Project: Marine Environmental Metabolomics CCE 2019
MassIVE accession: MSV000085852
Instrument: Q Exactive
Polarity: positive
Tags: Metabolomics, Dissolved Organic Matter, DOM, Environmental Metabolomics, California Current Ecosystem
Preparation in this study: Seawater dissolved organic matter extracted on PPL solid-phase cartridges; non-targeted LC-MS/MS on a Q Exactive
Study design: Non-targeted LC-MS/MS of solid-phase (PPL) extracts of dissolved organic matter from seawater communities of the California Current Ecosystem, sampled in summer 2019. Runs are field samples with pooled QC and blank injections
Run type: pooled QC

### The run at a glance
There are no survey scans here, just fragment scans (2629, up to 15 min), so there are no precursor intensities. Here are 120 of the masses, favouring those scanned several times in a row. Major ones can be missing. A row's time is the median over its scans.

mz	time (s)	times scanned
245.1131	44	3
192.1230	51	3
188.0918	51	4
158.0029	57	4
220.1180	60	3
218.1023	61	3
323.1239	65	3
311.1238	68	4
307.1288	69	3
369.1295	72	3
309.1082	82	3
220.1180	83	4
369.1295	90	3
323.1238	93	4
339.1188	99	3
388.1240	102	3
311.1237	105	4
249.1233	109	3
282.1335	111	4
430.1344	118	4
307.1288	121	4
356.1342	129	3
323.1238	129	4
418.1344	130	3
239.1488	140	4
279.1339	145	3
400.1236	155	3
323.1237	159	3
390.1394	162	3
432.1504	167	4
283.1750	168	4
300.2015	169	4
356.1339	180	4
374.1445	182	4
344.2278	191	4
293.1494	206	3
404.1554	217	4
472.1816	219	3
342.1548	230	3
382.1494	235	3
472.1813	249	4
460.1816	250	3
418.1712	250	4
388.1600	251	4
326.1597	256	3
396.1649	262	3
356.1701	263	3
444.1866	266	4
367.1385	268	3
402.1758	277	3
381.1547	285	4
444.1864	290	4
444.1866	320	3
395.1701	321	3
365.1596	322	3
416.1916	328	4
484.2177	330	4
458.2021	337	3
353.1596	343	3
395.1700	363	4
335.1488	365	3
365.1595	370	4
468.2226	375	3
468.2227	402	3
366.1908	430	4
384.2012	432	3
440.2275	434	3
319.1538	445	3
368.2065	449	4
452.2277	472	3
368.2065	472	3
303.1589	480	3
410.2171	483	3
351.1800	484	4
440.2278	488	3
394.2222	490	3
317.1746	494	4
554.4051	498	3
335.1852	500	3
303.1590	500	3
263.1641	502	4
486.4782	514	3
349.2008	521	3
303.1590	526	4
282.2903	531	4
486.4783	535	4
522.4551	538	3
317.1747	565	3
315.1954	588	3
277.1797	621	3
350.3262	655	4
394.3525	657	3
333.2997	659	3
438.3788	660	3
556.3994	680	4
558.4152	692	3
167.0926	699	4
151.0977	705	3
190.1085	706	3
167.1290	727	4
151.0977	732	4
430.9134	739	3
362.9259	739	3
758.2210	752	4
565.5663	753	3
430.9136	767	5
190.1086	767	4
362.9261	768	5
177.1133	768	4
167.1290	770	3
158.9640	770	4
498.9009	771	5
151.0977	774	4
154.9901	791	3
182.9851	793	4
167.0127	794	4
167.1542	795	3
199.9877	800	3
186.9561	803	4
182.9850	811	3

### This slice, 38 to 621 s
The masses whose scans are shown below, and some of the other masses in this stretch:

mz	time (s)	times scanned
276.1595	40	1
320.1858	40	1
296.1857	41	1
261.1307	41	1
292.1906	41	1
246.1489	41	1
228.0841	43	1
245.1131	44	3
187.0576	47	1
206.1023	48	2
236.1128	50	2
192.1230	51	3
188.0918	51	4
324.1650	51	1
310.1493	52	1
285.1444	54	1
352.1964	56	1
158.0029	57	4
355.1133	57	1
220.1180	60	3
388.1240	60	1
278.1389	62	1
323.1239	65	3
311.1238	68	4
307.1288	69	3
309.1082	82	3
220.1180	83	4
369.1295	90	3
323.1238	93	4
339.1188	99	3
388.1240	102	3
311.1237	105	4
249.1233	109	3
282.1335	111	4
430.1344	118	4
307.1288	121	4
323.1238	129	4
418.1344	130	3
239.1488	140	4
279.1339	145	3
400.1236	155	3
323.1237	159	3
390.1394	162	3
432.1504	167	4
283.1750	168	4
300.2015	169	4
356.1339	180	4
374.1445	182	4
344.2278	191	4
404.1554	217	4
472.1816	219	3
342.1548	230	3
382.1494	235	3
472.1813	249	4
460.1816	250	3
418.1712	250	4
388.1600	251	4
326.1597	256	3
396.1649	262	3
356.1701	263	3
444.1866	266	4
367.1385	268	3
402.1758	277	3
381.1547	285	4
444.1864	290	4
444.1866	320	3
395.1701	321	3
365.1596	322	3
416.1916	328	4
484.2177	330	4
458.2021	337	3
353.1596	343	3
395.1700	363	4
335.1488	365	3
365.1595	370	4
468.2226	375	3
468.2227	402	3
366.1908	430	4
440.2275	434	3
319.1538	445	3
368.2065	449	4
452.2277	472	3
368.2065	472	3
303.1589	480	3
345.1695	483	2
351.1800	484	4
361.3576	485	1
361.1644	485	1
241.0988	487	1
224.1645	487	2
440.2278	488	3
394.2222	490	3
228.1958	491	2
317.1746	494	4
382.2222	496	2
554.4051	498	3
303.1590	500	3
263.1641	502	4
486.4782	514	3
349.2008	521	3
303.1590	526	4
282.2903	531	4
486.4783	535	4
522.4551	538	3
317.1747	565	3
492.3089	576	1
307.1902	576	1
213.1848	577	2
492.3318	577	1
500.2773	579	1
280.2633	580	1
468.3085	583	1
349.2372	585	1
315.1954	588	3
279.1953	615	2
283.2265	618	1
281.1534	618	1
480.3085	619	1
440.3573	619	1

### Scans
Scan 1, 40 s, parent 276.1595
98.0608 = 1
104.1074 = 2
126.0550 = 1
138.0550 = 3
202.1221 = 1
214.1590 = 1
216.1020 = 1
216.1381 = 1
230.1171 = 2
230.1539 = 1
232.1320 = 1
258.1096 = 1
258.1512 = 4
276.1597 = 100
Composition C16H22NO3+; not identified further. Confidence 1.00.
Possible structures for C16H21NO3 [M+H]+ (probability):
O=C1CC2=C(CCCN3CCC4=CCC(O)CC423)CO1 (0.11)
Annotine, CC12CC34C5CCCN3CC=CC4(O)C1CC5OC2=O (0.07)
Annotinine, CC1CC23C4CCCN2CC2OC2C13C1CC4OC1=O (0.05)
other (0.77)
Assigned peaks:
m/z 276.1597 C16H22NO3+ precursor
m/z 230.1539 C15H20NO+
m/z 216.1381 C14H18NO+
m/z 216.1020 C13H14NO2+
m/z 214.1590 C15H20N+
m/z 138.0550 C7H8NO2+
m/z 126.0550 C6H8NO2+
m/z 104.1074 C5H14NO+
m/z 98.0608 C5H8NO+

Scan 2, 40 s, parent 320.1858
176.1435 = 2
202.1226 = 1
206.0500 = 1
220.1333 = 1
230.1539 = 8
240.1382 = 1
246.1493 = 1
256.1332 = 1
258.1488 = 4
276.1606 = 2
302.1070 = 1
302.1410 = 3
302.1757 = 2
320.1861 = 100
Best ion formula, uncertain: C18H26NO4+. Confidence 0.85.
Assigned peaks:
m/z 320.1861 C18H26NO4+ precursor
m/z 302.1757 C18H24NO3+
m/z 276.1606 C16H22NO3+
m/z 258.1488 C16H20NO2+
m/z 256.1332 C16H18NO2+
m/z 246.1493 C15H20NO2+
m/z 240.1382 C16H18NO+
m/z 230.1539 C15H20NO+
m/z 220.1333 C13H18NO2+
m/z 202.1226 C13H16NO+
m/z 176.1435 C12H18N+

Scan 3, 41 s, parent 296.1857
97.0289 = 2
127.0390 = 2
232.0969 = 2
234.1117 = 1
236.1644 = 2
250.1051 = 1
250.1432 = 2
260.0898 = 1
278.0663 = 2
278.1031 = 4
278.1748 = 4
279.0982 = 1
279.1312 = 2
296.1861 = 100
Best ion formula, uncertain: C16H26NO4+.

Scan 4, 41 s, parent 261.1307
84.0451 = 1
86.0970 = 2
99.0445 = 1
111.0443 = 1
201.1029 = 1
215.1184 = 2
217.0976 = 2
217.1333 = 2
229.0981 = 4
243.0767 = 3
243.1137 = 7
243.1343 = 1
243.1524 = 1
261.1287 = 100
No confident formula. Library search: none.

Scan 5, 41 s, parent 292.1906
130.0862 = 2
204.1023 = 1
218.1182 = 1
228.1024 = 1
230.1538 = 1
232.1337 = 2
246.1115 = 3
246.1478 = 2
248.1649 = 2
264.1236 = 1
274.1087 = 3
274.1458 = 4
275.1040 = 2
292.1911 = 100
Best ion formula, uncertain: C17H26NO3+. Confidence 0.51.
Assigned peaks:
m/z 292.1911 C17H26NO3+ precursor
m/z 248.1649 C15H22NO2+
m/z 232.1337 C14H18NO2+
m/z 230.1538 C15H20NO+
m/z 218.1182 C13H16NO2+
m/z 204.1023 C12H14NO2+
m/z 130.0862 C6H12NO2+

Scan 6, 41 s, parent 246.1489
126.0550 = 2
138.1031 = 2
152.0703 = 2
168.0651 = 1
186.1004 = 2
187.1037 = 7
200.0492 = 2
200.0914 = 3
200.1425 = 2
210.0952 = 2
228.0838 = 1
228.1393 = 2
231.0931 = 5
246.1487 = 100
Composition C15H20NO2+; not identified further. This scan alone may not settle the call.

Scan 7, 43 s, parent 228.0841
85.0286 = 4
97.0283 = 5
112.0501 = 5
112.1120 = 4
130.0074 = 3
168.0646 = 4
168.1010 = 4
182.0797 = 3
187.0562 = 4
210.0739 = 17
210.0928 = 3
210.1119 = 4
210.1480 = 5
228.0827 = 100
Precursor loses H2O to 210.0739, CH2O2 to 182.0797, C2H4O2 to 168.0646. Fragments with one fitting formula: 85.0286 C4H5O2+. Formula candidates: C8H15NNaO5+ 0.39. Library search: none.

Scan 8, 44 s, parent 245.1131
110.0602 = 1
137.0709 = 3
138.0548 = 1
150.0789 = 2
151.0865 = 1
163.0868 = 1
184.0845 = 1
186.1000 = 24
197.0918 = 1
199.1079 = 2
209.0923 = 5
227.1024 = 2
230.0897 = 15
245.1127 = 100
[M+H]+ of C10H16N2O5, probably Palythine, COC1=C(NCC(=O)O)CC(O)(CO)CC1=N. Confidence 0.79. Likely class: Carboxylic acids and derivatives.
Possible structures for C10H16N2O5 [M+H]+ (probability):
Palythine, COC1=C(NCC(=O)O)CC(O)(CO)CC1=N (0.79)
other (0.21)
Assigned peaks:
m/z 245.1127 C10H17N2O5+ precursor
m/z 230.0897 C9H14N2O5+•
m/z 227.1024 C10H15N2O4+
m/z 209.0923 C10H13N2O3+
m/z 199.1079 C9H15N2O3+
m/z 197.0918 C9H13N2O3+
m/z 151.0865 C8H11N2O+
m/z 138.0548 C7H8NO2+
m/z 137.0709 C7H9N2O+
m/z 110.0602 C6H8NO+

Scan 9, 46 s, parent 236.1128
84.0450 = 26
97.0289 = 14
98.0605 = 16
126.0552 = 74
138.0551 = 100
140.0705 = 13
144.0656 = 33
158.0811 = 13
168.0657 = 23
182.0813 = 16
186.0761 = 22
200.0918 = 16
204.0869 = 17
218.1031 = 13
[M+H]+ of C9H17NO6; probably Methyl 2-acetamido-2-deoxy-glucopyranoside, COC1OC(CO)C(O)C(O)C1NC(C)=O or a near isomer. Confidence 0.77. Likely class: Organooxygen compounds.
Assigned peaks:
m/z 218.1031 C9H16NO5+
m/z 204.0869 C8H14NO5+
m/z 200.0918 C9H14NO4+
m/z 186.0761 C8H12NO4+
m/z 182.0813 C9H12NO3+
m/z 168.0657 C8H10NO3+
m/z 158.0811 C7H12NO3+
m/z 144.0656 C6H10NO3+
m/z 140.0705 C7H10NO2+
m/z 138.0551 C7H8NO2+
m/z 126.0552 C6H8NO2+
m/z 98.0605 C5H8NO+
m/z 97.0289 C5H5O2+
m/z 84.0450 C4H6NO+

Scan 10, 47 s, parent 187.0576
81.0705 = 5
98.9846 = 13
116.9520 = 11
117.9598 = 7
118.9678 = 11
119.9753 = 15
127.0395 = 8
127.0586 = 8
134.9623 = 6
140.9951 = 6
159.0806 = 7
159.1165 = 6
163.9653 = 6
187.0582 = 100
Likely formula C6H12O5 ([M+Na]+, ion C6H12NaO5+).

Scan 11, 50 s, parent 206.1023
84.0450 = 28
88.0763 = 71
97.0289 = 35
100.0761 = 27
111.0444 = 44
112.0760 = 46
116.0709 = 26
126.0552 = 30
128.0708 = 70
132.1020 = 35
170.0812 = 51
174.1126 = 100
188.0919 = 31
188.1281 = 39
Composition C8H16NO5+; not identified further. Confidence 1.00.
Assigned peaks:
m/z 188.0919 C8H14NO4+
m/z 170.0812 C8H12NO3+
m/z 132.1020 C6H14NO2+
m/z 128.0708 C6H10NO2+
m/z 126.0552 C6H8NO2+
m/z 116.0709 C5H10NO2+
m/z 112.0760 C6H10NO+
m/z 111.0444 C6H7O2+
m/z 100.0761 C5H10NO+
m/z 97.0289 C5H5O2+
m/z 88.0763 C4H10NO+
m/z 84.0450 C4H6NO+

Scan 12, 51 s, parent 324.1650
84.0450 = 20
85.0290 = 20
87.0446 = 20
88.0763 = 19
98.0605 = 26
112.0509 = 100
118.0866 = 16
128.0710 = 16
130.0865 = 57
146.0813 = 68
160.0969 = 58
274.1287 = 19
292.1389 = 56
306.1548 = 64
Precursor loses H2O to 306.1548, CH4O to 292.1389. Fragments with one fitting formula: 160.0969 C7H14NO3+, 146.0813 C6H12NO3+, 130.0865 C6H12NO2+, 128.0710 C6H10NO2+, 118.0866 C5H12NO2+, 112.0509 C4H6N3O+, 98.0605 C5H8NO+, 88.0763 C4H10NO+, 87.0446 C4H7O2+, 85.0290 C4H5O2+, 84.0450 C4H6NO+. Commonly read as 84.0450 (glutamate or glutamine fragment), though other structures fit. No confident formula. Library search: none.

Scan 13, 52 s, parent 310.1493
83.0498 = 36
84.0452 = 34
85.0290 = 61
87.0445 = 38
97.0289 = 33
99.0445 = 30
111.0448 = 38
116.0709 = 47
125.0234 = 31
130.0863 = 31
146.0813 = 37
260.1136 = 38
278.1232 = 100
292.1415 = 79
Likely formula C12H23NO8 ([M+H]+, ion C12H24NO8+). Confidence 0.86.
Assigned peaks:
m/z 260.1136 C11H18NO6+
m/z 146.0813 C6H12NO3+
m/z 130.0863 C6H12NO2+
m/z 125.0234 C6H5O3+
m/z 116.0709 C5H10NO2+
m/z 111.0448 C6H7O2+
m/z 99.0445 C5H7O2+
m/z 97.0289 C5H5O2+
m/z 87.0445 C4H7O2+
m/z 85.0290 C4H5O2+
m/z 84.0452 C4H6NO+
m/z 83.0498 C5H7O+

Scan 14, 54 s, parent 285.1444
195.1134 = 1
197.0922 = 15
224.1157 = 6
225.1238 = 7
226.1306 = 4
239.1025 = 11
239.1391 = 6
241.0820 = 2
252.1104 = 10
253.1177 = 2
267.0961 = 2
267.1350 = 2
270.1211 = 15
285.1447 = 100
[M+H]+ of C13H20N2O5, probably Palythene, CC=CNC1=C(OC)C(=NCC(=O)O)CC(O)(CO)C1. Confidence 0.75. Likely class: Carboxylic acids and derivatives.
Possible structures for C13H20N2O5 [M+H]+ (probability):
Palythene, CC=CNC1=C(OC)C(=NCC(=O)O)CC(O)(CO)C1 (0.75)
other (0.25)
Assigned peaks:
m/z 285.1447 C13H21N2O5+ precursor
m/z 270.1211 C12H18N2O5+•
m/z 267.1350 C13H19N2O4+
m/z 252.1104 C12H16N2O4+•
m/z 241.0820 C10H13N2O5+
m/z 239.1391 C12H19N2O3+
m/z 239.1025 C11H15N2O4+
m/z 225.1238 C11H17N2O3+
m/z 224.1157 C11H16N2O3+•
m/z 197.0922 C9H13N2O3+
m/z 195.1134 C10H15N2O2+

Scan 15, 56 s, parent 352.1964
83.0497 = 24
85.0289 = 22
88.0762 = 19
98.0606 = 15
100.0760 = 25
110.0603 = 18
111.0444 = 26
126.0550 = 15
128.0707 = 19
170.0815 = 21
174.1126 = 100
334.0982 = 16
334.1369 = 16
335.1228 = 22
Formula candidates: C15H30NO8+ 0.81. Under C15H30NO8+: peaks explained: 174.1126 C8H16NO3+, 170.0815 C8H12NO3+, 111.0444 C6H7O2+, 85.0289 C4H5O2+, 83.0497 C5H7O+. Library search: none.

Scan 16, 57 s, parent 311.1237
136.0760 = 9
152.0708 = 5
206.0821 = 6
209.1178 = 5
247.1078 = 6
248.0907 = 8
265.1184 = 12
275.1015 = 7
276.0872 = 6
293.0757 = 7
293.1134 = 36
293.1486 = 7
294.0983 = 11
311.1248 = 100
[M+H]+ of C14H18N2O6; a weak lead is NC(=O)CCC(NC(Cc1ccc(O)cc1)C(=O)O)C(=O)O or something close to it. Confidence 0.52. Likely class: Carboxylic acids and derivatives.
Possible structures for C14H18N2O6 [M+H]+ (probability):
NC(=O)CCC(NC(Cc1ccc(O)cc1)C(=O)O)C(=O)O (0.16)
other (0.84)
Assigned peaks:
m/z 311.1248 C14H19N2O6+ precursor
m/z 294.0983 C14H16NO6+
m/z 293.1134 C14H17N2O5+
m/z 276.0872 C14H14NO5+
m/z 265.1184 C13H17N2O4+
m/z 247.1078 C13H15N2O3+
m/z 209.1178 C12H17O3+
m/z 206.0821 C11H12NO3+
m/z 152.0708 C8H10NO2+
m/z 136.0760 C8H10NO+

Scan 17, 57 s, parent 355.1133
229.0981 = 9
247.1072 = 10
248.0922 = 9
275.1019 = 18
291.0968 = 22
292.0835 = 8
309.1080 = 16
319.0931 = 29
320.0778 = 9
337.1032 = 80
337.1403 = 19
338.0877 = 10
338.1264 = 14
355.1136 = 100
Likely formula C15H18N2O8 ([M+H]+, ion C15H19N2O8+). Confidence 0.86.
Assigned peaks:
m/z 355.1136 C15H19N2O8+ precursor
m/z 338.0877 C15H16NO8+
m/z 337.1032 C15H17N2O7+
m/z 320.0778 C15H14NO7+
m/z 319.0931 C15H15N2O6+
m/z 292.0835 C14H14NO6+
m/z 248.0922 C13H14NO4+
m/z 229.0981 C13H13N2O2+

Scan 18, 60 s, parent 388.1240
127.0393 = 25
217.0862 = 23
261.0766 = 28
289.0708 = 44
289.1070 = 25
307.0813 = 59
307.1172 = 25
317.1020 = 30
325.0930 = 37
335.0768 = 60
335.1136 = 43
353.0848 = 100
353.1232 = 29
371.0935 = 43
Likely formula C16H18O10 ([M+NH4]+, ion C16H22NO10+). Confidence 0.92.
Assigned peaks:
m/z 335.0768 C16H15O8+
m/z 325.0930 C15H17O8+
m/z 307.0813 C15H15O7+
m/z 289.0708 C15H13O6+
m/z 261.0766 C14H13O5+
m/z 217.0862 C13H13O3+
m/z 127.0393 C6H7O3+

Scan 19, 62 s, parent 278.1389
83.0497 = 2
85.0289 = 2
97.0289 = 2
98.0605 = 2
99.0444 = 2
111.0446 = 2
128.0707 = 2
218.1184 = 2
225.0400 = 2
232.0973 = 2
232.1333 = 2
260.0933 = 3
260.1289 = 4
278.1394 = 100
Likely formula C15H19NO4 ([M+H]+, ion C15H20NO4+). Confidence 0.72.
Possible structures for C15H19NO4 [M+H]+ (probability):
CCOC(=O)C=C(C)NC(Cc1ccccc1)C(=O)O (0.15)
other (0.85)
Assigned peaks:
m/z 278.1394 C15H20NO4+ precursor
m/z 260.1289 C15H18NO3+
m/z 232.1333 C14H18NO2+
m/z 232.0973 C13H14NO3+
m/z 218.1184 C13H16NO2+
m/z 128.0707 C6H10NO2+
m/z 111.0446 C6H7O2+
m/z 99.0444 C5H7O2+
m/z 98.0605 C5H8NO+
m/z 97.0289 C5H5O2+
m/z 85.0289 C4H5O2+
m/z 83.0497 C5H7O+

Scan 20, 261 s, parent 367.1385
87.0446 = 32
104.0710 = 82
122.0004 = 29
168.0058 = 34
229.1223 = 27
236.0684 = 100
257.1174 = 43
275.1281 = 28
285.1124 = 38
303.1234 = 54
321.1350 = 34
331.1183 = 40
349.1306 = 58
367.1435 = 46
Likely formula C18H22O8 ([M+H]+, ion C18H23O8+). Confidence 0.95.
Assigned peaks:
m/z 367.1435 C18H23O8+ precursor
m/z 331.1183 C18H19O6+
m/z 321.1350 C17H21O6+
m/z 303.1234 C17H19O5+
m/z 285.1124 C17H17O4+
m/z 275.1281 C16H19O4+
m/z 257.1174 C16H17O3+
m/z 236.0684 C12H12O5+•
m/z 229.1223 C15H17O2+
m/z 168.0058 C7H4O5+•
m/z 87.0446 C4H7O2+

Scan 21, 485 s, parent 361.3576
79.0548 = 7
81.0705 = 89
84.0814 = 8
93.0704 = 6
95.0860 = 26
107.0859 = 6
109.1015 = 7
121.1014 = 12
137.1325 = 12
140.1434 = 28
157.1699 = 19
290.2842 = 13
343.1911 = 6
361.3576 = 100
Likely formula C24H44N2 ([M+H]+, ion C24H45N2+). Confidence 0.95.
Possible structures for C24H44N2 [M+H]+ (probability):
CC(C)=CCCC(C)=CCCC(C)=CCN(CC=C(C)C)CCCCN (in silico) (0.21)
other (0.79)
Assigned peaks:
m/z 361.3576 C24H45N2+ precursor
m/z 290.2842 C20H36N+
m/z 157.1699 C9H21N2+
m/z 140.1434 C9H18N+
m/z 137.1325 C10H17+
m/z 121.1014 C9H13+
m/z 109.1015 C8H13+
m/z 107.0859 C8H11+
m/z 95.0860 C7H11+
m/z 93.0704 C7H9+
m/z 84.0814 C5H10N+
m/z 81.0705 C6H9+
m/z 79.0548 C6H7+

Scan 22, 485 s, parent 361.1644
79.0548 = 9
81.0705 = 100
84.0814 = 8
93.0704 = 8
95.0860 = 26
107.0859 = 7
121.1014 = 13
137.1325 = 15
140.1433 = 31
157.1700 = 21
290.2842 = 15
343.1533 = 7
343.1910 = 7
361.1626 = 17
Composition C20H25O6+; not identified further. Confidence 1.00.
Assigned peaks:
m/z 361.1626 C20H25O6+ precursor
m/z 137.1325 C10H17+
m/z 121.1014 C9H13+
m/z 107.0859 C8H11+
m/z 95.0860 C7H11+
m/z 93.0704 C7H9+
m/z 81.0705 C6H9+
m/z 79.0548 C6H7+

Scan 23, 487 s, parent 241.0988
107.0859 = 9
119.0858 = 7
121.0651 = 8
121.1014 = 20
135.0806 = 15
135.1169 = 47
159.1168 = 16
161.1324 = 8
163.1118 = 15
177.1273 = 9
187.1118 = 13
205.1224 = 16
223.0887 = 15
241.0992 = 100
Composition C13H18ClO2+; not identified further. Confidence 0.99.
Assigned peaks:
m/z 241.0992 C13H18ClO2+ precursor
m/z 223.0887 C13H16ClO+
m/z 205.1224 C13H17O2+
m/z 187.1118 C13H15O+
m/z 177.1273 C12H17O+
m/z 163.1118 C11H15O+
m/z 161.1324 C12H17+
m/z 159.1168 C12H15+
m/z 135.1169 C10H15+
m/z 135.0806 C9H11O+
m/z 121.1014 C9H13+
m/z 121.0651 C8H9O+
m/z 119.0858 C9H11+
m/z 107.0859 C8H11+

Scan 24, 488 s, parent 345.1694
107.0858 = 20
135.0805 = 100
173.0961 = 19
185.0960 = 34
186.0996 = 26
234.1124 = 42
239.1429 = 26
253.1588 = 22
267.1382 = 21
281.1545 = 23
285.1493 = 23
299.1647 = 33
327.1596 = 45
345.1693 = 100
Composition C20H25O5+; not identified further. Confidence 1.00.
Assigned peaks:
m/z 345.1693 C20H25O5+ precursor
m/z 327.1596 C20H23O4+
m/z 299.1647 C19H23O3+
m/z 285.1493 C18H21O3+
m/z 281.1545 C19H21O2+
m/z 267.1382 C18H19O2+
m/z 253.1588 C18H21O+
m/z 239.1429 C17H19O+
m/z 185.0960 C13H13O+
m/z 173.0961 C12H13O+
m/z 135.0805 C9H11O+
m/z 107.0858 C8H11+

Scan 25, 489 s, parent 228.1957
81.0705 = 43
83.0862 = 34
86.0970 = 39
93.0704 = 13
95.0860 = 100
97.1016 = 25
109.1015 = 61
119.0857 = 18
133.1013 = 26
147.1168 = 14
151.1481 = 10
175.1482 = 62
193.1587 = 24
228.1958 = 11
Composition C13H26NO2+; not identified further. Confidence 1.00. Likely class: Fatty Acyls.
Assigned peaks:
m/z 228.1958 C13H26NO2+ precursor
m/z 193.1587 C13H21O+
m/z 175.1482 C13H19+
m/z 151.1481 C11H19+
m/z 147.1168 C11H15+
m/z 119.0857 C9H11+
m/z 109.1015 C8H13+
m/z 97.1016 C7H13+
m/z 95.0860 C7H11+
m/z 93.0704 C7H9+
m/z 86.0970 C5H12N+
m/z 83.0862 C6H11+
m/z 81.0705 C6H9+

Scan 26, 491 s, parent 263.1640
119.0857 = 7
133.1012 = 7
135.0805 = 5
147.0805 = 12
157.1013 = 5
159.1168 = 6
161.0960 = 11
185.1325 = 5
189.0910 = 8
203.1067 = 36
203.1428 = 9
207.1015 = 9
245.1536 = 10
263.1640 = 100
Composition C16H23O3+; not identified further. Confidence 1.00.
Assigned peaks:
m/z 263.1640 C16H23O3+ precursor
m/z 245.1536 C16H21O2+
m/z 207.1015 C12H15O3+
m/z 203.1428 C14H19O+
m/z 203.1067 C13H15O2+
m/z 189.0910 C12H13O2+
m/z 185.1325 C14H17+
m/z 161.0960 C11H13O+
m/z 159.1168 C12H15+
m/z 157.1013 C12H13+
m/z 147.0805 C10H11O+
m/z 135.0805 C9H11O+
m/z 119.0857 C9H11+

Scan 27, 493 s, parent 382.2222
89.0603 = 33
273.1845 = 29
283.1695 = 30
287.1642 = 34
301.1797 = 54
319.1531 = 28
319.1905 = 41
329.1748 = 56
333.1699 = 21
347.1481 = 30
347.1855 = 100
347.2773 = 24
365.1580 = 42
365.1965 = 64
Likely formula C20H28O6 ([M+NH4]+, ion C20H32NO6+). Confidence 0.98.
Assigned peaks:
m/z 365.1965 C20H29O6+
m/z 347.1855 C20H27O5+
m/z 333.1699 C19H25O5+
m/z 329.1748 C20H25O4+
m/z 319.1905 C19H27O4+
m/z 287.1642 C18H23O3+
m/z 283.1695 C19H23O2+
m/z 89.0603 C4H9O2+

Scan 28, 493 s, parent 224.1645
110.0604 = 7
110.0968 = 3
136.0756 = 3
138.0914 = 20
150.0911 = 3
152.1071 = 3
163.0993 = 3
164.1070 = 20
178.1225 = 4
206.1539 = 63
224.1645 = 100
Composition C13H22NO2+; not identified further. Confidence 1.00.
Assigned peaks:
m/z 224.1645 C13H22NO2+ precursor
m/z 206.1539 C13H20NO+
m/z 178.1225 C11H16NO+
m/z 164.1070 C10H14NO+
m/z 152.1071 C9H14NO+
m/z 150.0911 C9H12NO+
m/z 138.0914 C8H12NO+
m/z 136.0756 C8H10NO+
m/z 110.0968 C7H12N+
m/z 110.0604 C6H8NO+

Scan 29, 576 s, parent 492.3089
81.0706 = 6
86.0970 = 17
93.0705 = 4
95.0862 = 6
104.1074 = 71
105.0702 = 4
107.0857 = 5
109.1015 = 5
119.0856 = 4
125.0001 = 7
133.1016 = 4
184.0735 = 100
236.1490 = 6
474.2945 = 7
[M+H]+ of LPC 16:2, C24H46NO7P (rule-based lipid annotation).
Assigned peaks:
m/z 184.0735 C5H15NO4P+
m/z 125.0001 C2H6O4P+
m/z 119.0856 C9H11+
m/z 109.1015 C8H13+
m/z 107.0857 C8H11+
m/z 105.0702 C8H9+
m/z 104.1074 C5H14NO+
m/z 95.0862 C7H11+
m/z 93.0705 C7H9+
m/z 86.0970 C5H12N+
m/z 81.0706 C6H9+

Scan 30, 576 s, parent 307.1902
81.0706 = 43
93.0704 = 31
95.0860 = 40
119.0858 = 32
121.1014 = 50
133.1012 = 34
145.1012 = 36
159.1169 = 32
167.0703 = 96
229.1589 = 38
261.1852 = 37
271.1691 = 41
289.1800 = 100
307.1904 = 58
Composition C18H27O4+; not identified further. Confidence 1.00.
Assigned peaks:
m/z 307.1904 C18H27O4+ precursor
m/z 289.1800 C18H25O3+
m/z 261.1852 C17H25O2+
m/z 229.1589 C16H21O+
m/z 167.0703 C9H11O3+
m/z 159.1169 C12H15+
m/z 121.1014 C9H13+
m/z 119.0858 C9H11+
m/z 95.0860 C7H11+
m/z 93.0704 C7H9+
m/z 81.0706 C6H9+

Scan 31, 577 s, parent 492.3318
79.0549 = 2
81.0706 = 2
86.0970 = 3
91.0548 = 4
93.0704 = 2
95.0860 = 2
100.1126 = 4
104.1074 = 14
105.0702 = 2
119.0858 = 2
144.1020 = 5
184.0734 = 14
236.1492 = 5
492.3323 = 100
Level 3: LDGTS 18:5 | C28H45NO6 | [M+H]+. Double-bond position and branching are not determined.
Assigned peaks:
m/z 492.3323 C28H46NO6+ precursor
m/z 236.1492 C10H22NO5+
m/z 144.1020 C7H14NO2+
m/z 119.0858 C9H11+
m/z 105.0702 C8H9+
m/z 100.1126 C6H14N+
m/z 95.0860 C7H11+
m/z 93.0704 C7H9+
m/z 91.0548 C7H7+
m/z 81.0706 C6H9+
m/z 79.0549 C6H7+

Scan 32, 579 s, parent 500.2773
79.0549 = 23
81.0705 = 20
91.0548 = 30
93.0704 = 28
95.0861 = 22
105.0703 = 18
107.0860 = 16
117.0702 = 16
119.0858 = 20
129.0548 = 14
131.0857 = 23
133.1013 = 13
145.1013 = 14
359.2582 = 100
[M+H]+ of LPE 20:5, C25H42NO7P (rule-based lipid annotation).
Assigned peaks:
m/z 359.2582 C23H35O3+
m/z 131.0857 C10H11+
m/z 129.0548 C6H9O3+
m/z 119.0858 C9H11+
m/z 117.0702 C9H9+
m/z 107.0860 C8H11+
m/z 105.0703 C8H9+
m/z 95.0861 C7H11+
m/z 93.0704 C7H9+
m/z 91.0548 C7H7+
m/z 81.0705 C6H9+
m/z 79.0549 C6H7+

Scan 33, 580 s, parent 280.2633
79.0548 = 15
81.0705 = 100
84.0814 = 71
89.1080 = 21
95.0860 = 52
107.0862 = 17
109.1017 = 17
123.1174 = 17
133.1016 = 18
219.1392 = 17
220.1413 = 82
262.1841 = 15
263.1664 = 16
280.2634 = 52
Composition C18H34NO+; not identified further. Confidence 0.95.
Assigned peaks:
m/z 280.2634 C18H34NO+ precursor
m/z 123.1174 C9H15+
m/z 109.1017 C8H13+
m/z 107.0862 C8H11+
m/z 95.0860 C7H11+
m/z 84.0814 C5H10N+
m/z 81.0705 C6H9+
m/z 79.0548 C6H7+

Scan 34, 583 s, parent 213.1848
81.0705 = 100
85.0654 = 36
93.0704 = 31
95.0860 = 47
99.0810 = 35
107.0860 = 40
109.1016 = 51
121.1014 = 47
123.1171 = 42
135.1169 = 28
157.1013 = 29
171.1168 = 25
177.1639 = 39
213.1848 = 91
Composition C13H25O2+; not identified further. Confidence 1.00.
Assigned peaks:
m/z 213.1848 C13H25O2+ precursor
m/z 177.1639 C13H21+
m/z 135.1169 C10H15+
m/z 123.1171 C9H15+
m/z 109.1016 C8H13+
m/z 107.0860 C8H11+
m/z 99.0810 C6H11O+
m/z 95.0860 C7H11+
m/z 93.0704 C7H9+
m/z 85.0654 C5H9O+
m/z 81.0705 C6H9+

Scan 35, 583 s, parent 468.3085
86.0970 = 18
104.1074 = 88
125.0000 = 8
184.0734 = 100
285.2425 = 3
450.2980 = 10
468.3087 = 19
Level 3: LPC 14:0 | C22H46NO7P | [M+H]+. Branching and the place of the chain on the backbone are not determined.
Assigned peaks:
m/z 468.3087 C22H47NO7P+ precursor
m/z 450.2980 C22H45NO6P+
m/z 184.0734 C5H15NO4P+
m/z 125.0000 C2H6O4P+
m/z 104.1074 C5H14NO+
m/z 86.0970 C5H12N+

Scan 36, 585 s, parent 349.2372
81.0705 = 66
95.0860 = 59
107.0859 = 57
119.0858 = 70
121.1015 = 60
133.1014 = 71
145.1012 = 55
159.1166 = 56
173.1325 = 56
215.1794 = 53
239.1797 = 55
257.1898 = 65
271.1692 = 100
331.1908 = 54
Composition C21H33O4+; not identified further. Confidence 1.00.
Assigned peaks:
m/z 271.1692 C18H23O2+
m/z 257.1898 C18H25O+
m/z 239.1797 C18H23+
m/z 215.1794 C16H23+
m/z 173.1325 C13H17+
m/z 159.1166 C12H15+
m/z 121.1015 C9H13+
m/z 119.0858 C9H11+
m/z 107.0859 C8H11+
m/z 95.0860 C7H11+
m/z 81.0705 C6H9+

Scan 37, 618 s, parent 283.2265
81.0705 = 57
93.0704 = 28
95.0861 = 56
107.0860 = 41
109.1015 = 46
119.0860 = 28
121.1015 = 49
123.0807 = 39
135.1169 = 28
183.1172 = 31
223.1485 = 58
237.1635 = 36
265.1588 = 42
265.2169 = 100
Composition C17H31O3+; not identified further. Confidence 0.99.
Assigned peaks:
m/z 265.2169 C17H29O2+
m/z 135.1169 C10H15+
m/z 123.0807 C8H11O+
m/z 121.1015 C9H13+
m/z 119.0860 C9H11+
m/z 109.1015 C8H13+
m/z 107.0860 C8H11+
m/z 95.0861 C7H11+
m/z 93.0704 C7H9+
m/z 81.0705 C6H9+

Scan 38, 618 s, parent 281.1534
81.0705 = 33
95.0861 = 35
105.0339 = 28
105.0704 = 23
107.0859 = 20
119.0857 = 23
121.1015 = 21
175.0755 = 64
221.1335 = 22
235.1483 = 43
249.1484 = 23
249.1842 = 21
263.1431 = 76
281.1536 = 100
Formula only (level 4): ion C19H21O2+; adduct uncertain.
Assigned peaks:
m/z 281.1536 C19H21O2+ precursor
m/z 263.1431 C19H19O+
m/z 235.1483 C18H19+
m/z 221.1335 C17H17+
m/z 175.0755 C11H11O2+
m/z 121.1015 C9H13+
m/z 119.0857 C9H11+
m/z 107.0859 C8H11+
m/z 105.0704 C8H9+
m/z 105.0339 C7H5O+
m/z 95.0861 C7H11+
m/z 81.0705 C6H9+

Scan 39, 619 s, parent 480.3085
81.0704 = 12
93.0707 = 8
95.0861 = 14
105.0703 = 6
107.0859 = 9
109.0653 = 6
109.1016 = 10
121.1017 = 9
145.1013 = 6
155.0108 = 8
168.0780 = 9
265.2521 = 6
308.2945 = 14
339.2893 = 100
Lipid: LPE 18:1 (C23H46NO7P, [M+H]+).
Assigned peaks:
m/z 339.2893 C21H39O3+
m/z 168.0780 C5H15NO3P+
m/z 155.0108 C3H8O5P+
m/z 121.1017 C9H13+
m/z 109.1016 C8H13+
m/z 109.0653 C7H9O+
m/z 107.0859 C8H11+
m/z 105.0703 C8H9+
m/z 95.0861 C7H11+
m/z 93.0707 C7H9+
m/z 81.0704 C6H9+

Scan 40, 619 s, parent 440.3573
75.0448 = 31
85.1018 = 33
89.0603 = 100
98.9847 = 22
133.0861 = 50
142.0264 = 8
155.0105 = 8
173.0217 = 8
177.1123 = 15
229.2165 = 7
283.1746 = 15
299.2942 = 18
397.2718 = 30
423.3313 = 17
Likely formula C22H46O7 ([M+NH4]+, ion C22H50NO7+). Confidence 0.92.
Possible structures for C22H46O7 [M+NH4]+ (probability):
CCCCCCCCCCOCCOCCOCCOCCOCCOCCO (0.45)
CC(C)CCCCCCCOCCOCCOCCOCCOCCOCCO (0.06)
other (0.49)
Assigned peaks:
m/z 229.2165 C14H29O2+
m/z 177.1123 C8H17O4+
m/z 89.0603 C4H9O2+
m/z 85.1018 C6H13+
m/z 75.0448 C3H7O2+

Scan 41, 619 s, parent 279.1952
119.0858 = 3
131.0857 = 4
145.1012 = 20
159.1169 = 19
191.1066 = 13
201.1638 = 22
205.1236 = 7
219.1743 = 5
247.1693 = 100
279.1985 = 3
Composition C17H27O3+; not identified further. Confidence 1.00.
Assigned peaks:
m/z 279.1985 C17H27O3+ precursor
m/z 247.1693 C16H23O2+
m/z 219.1743 C15H23O+
m/z 205.1236 C13H17O2+
m/z 201.1638 C15H21+
m/z 191.1066 C12H15O2+
m/z 159.1169 C12H15+

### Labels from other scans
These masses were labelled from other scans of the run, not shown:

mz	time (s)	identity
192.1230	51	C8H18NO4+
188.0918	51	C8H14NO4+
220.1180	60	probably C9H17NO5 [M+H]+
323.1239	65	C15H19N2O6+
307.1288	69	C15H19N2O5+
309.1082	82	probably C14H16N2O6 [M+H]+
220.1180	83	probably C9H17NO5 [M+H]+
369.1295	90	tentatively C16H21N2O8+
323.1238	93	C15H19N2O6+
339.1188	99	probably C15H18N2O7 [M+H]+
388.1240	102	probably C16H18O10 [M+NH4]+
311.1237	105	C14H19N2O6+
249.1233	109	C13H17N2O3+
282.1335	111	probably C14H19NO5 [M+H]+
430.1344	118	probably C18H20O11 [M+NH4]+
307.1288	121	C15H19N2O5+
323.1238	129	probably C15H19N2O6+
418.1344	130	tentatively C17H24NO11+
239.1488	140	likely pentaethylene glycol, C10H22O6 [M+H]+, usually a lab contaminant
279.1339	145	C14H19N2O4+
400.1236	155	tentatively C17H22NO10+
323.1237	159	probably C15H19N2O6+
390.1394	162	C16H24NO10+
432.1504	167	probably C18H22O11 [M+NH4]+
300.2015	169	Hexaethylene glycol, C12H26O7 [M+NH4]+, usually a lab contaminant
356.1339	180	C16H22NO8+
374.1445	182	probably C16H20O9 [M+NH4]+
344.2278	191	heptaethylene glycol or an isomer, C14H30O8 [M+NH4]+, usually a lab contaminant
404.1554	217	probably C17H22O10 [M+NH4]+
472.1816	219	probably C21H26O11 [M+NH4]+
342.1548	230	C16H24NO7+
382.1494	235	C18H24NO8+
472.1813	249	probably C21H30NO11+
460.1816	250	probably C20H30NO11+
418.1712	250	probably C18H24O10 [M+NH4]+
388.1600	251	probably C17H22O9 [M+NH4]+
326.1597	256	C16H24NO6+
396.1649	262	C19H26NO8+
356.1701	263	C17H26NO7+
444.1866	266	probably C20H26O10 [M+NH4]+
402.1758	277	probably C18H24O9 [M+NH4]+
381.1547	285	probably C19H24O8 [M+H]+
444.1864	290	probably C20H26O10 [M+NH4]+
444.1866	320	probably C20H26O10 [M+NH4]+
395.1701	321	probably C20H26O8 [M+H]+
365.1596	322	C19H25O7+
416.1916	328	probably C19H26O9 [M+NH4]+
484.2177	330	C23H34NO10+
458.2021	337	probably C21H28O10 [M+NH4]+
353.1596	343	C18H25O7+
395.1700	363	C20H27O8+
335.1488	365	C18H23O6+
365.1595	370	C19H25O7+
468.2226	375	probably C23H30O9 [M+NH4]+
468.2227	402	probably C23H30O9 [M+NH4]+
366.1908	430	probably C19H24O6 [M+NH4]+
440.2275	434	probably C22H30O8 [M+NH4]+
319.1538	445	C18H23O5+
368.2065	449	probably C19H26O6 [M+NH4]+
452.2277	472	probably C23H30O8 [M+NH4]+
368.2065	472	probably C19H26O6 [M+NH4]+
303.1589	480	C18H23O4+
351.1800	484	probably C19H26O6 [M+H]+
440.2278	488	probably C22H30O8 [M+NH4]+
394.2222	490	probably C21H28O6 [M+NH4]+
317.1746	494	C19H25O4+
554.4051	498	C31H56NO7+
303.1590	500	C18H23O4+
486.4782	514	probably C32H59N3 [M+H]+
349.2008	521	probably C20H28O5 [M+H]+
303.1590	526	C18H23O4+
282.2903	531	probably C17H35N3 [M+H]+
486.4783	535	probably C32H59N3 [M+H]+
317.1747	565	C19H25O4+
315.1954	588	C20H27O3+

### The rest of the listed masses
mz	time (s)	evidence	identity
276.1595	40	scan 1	C16H22NO3+
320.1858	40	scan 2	tentatively C18H26NO4+
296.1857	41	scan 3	tentatively C16H26NO4+
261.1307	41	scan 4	unlabelled
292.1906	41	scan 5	tentatively C17H26NO3+
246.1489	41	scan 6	probably C15H20NO2+
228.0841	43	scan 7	unlabelled
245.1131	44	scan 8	likely Palythine, C10H16N2O5 [M+H]+
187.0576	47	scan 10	probably C6H12O5 [M+Na]+
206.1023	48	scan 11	C8H16NO5+
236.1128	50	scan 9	likely Methyl 2-acetamido-2-deoxy-glucopyranoside or an isomer, C9H17NO6 [M+H]+
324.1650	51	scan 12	unlabelled
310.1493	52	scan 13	probably C12H23NO8 [M+H]+
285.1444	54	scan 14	likely Palythene, C13H20N2O5 [M+H]+
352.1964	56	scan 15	unlabelled
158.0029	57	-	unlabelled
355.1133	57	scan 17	probably C15H18N2O8 [M+H]+
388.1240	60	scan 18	probably C16H18O10 [M+NH4]+
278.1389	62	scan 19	probably C15H19NO4 [M+H]+
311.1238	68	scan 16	tentatively NC(=O)CCC(NC(Cc1ccc(O)cc1)C(=O)O)C(=O)O or an isomer, C14H18N2O6 [M+H]+
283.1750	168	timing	probably [M+H]+ of the molecule that gives 300.2015 (Hexaethylene glycol), usually a lab contaminant
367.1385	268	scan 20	probably C18H22O8 [M+H]+
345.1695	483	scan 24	C20H25O5+
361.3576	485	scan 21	probably C24H44N2 [M+H]+
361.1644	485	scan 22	C20H25O6+
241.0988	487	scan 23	C13H18ClO2+
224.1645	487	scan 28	C13H22NO2+
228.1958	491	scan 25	C13H26NO2+
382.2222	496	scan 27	probably C20H28O6 [M+NH4]+
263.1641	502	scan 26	C16H23O3+
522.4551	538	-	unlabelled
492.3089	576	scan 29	LPC 16:2, C24H46NO7P [M+H]+
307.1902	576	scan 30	C18H27O4+
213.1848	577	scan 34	C13H25O2+
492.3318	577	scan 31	LDGTS 18:5, C28H45NO6 [M+H]+
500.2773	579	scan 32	LPE 20:5, C25H42NO7P [M+H]+
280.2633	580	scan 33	C18H34NO+
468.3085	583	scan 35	LPC 14:0, C22H46NO7P [M+H]+
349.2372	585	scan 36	C21H33O4+
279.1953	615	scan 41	C17H27O3+
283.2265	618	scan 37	C17H31O3+
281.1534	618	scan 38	C19H21O2+
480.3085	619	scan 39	LPE 18:1, C23H46NO7P [M+H]+
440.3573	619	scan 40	probably C22H46O7 [M+NH4]+

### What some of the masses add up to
- At 169 s, 2 masses probably come from one molecule, Hexaethylene glycol (C12H26O7), usually a lab contaminant: 300.2015 [M+NH4]+ and 283.1750 [M+H]+.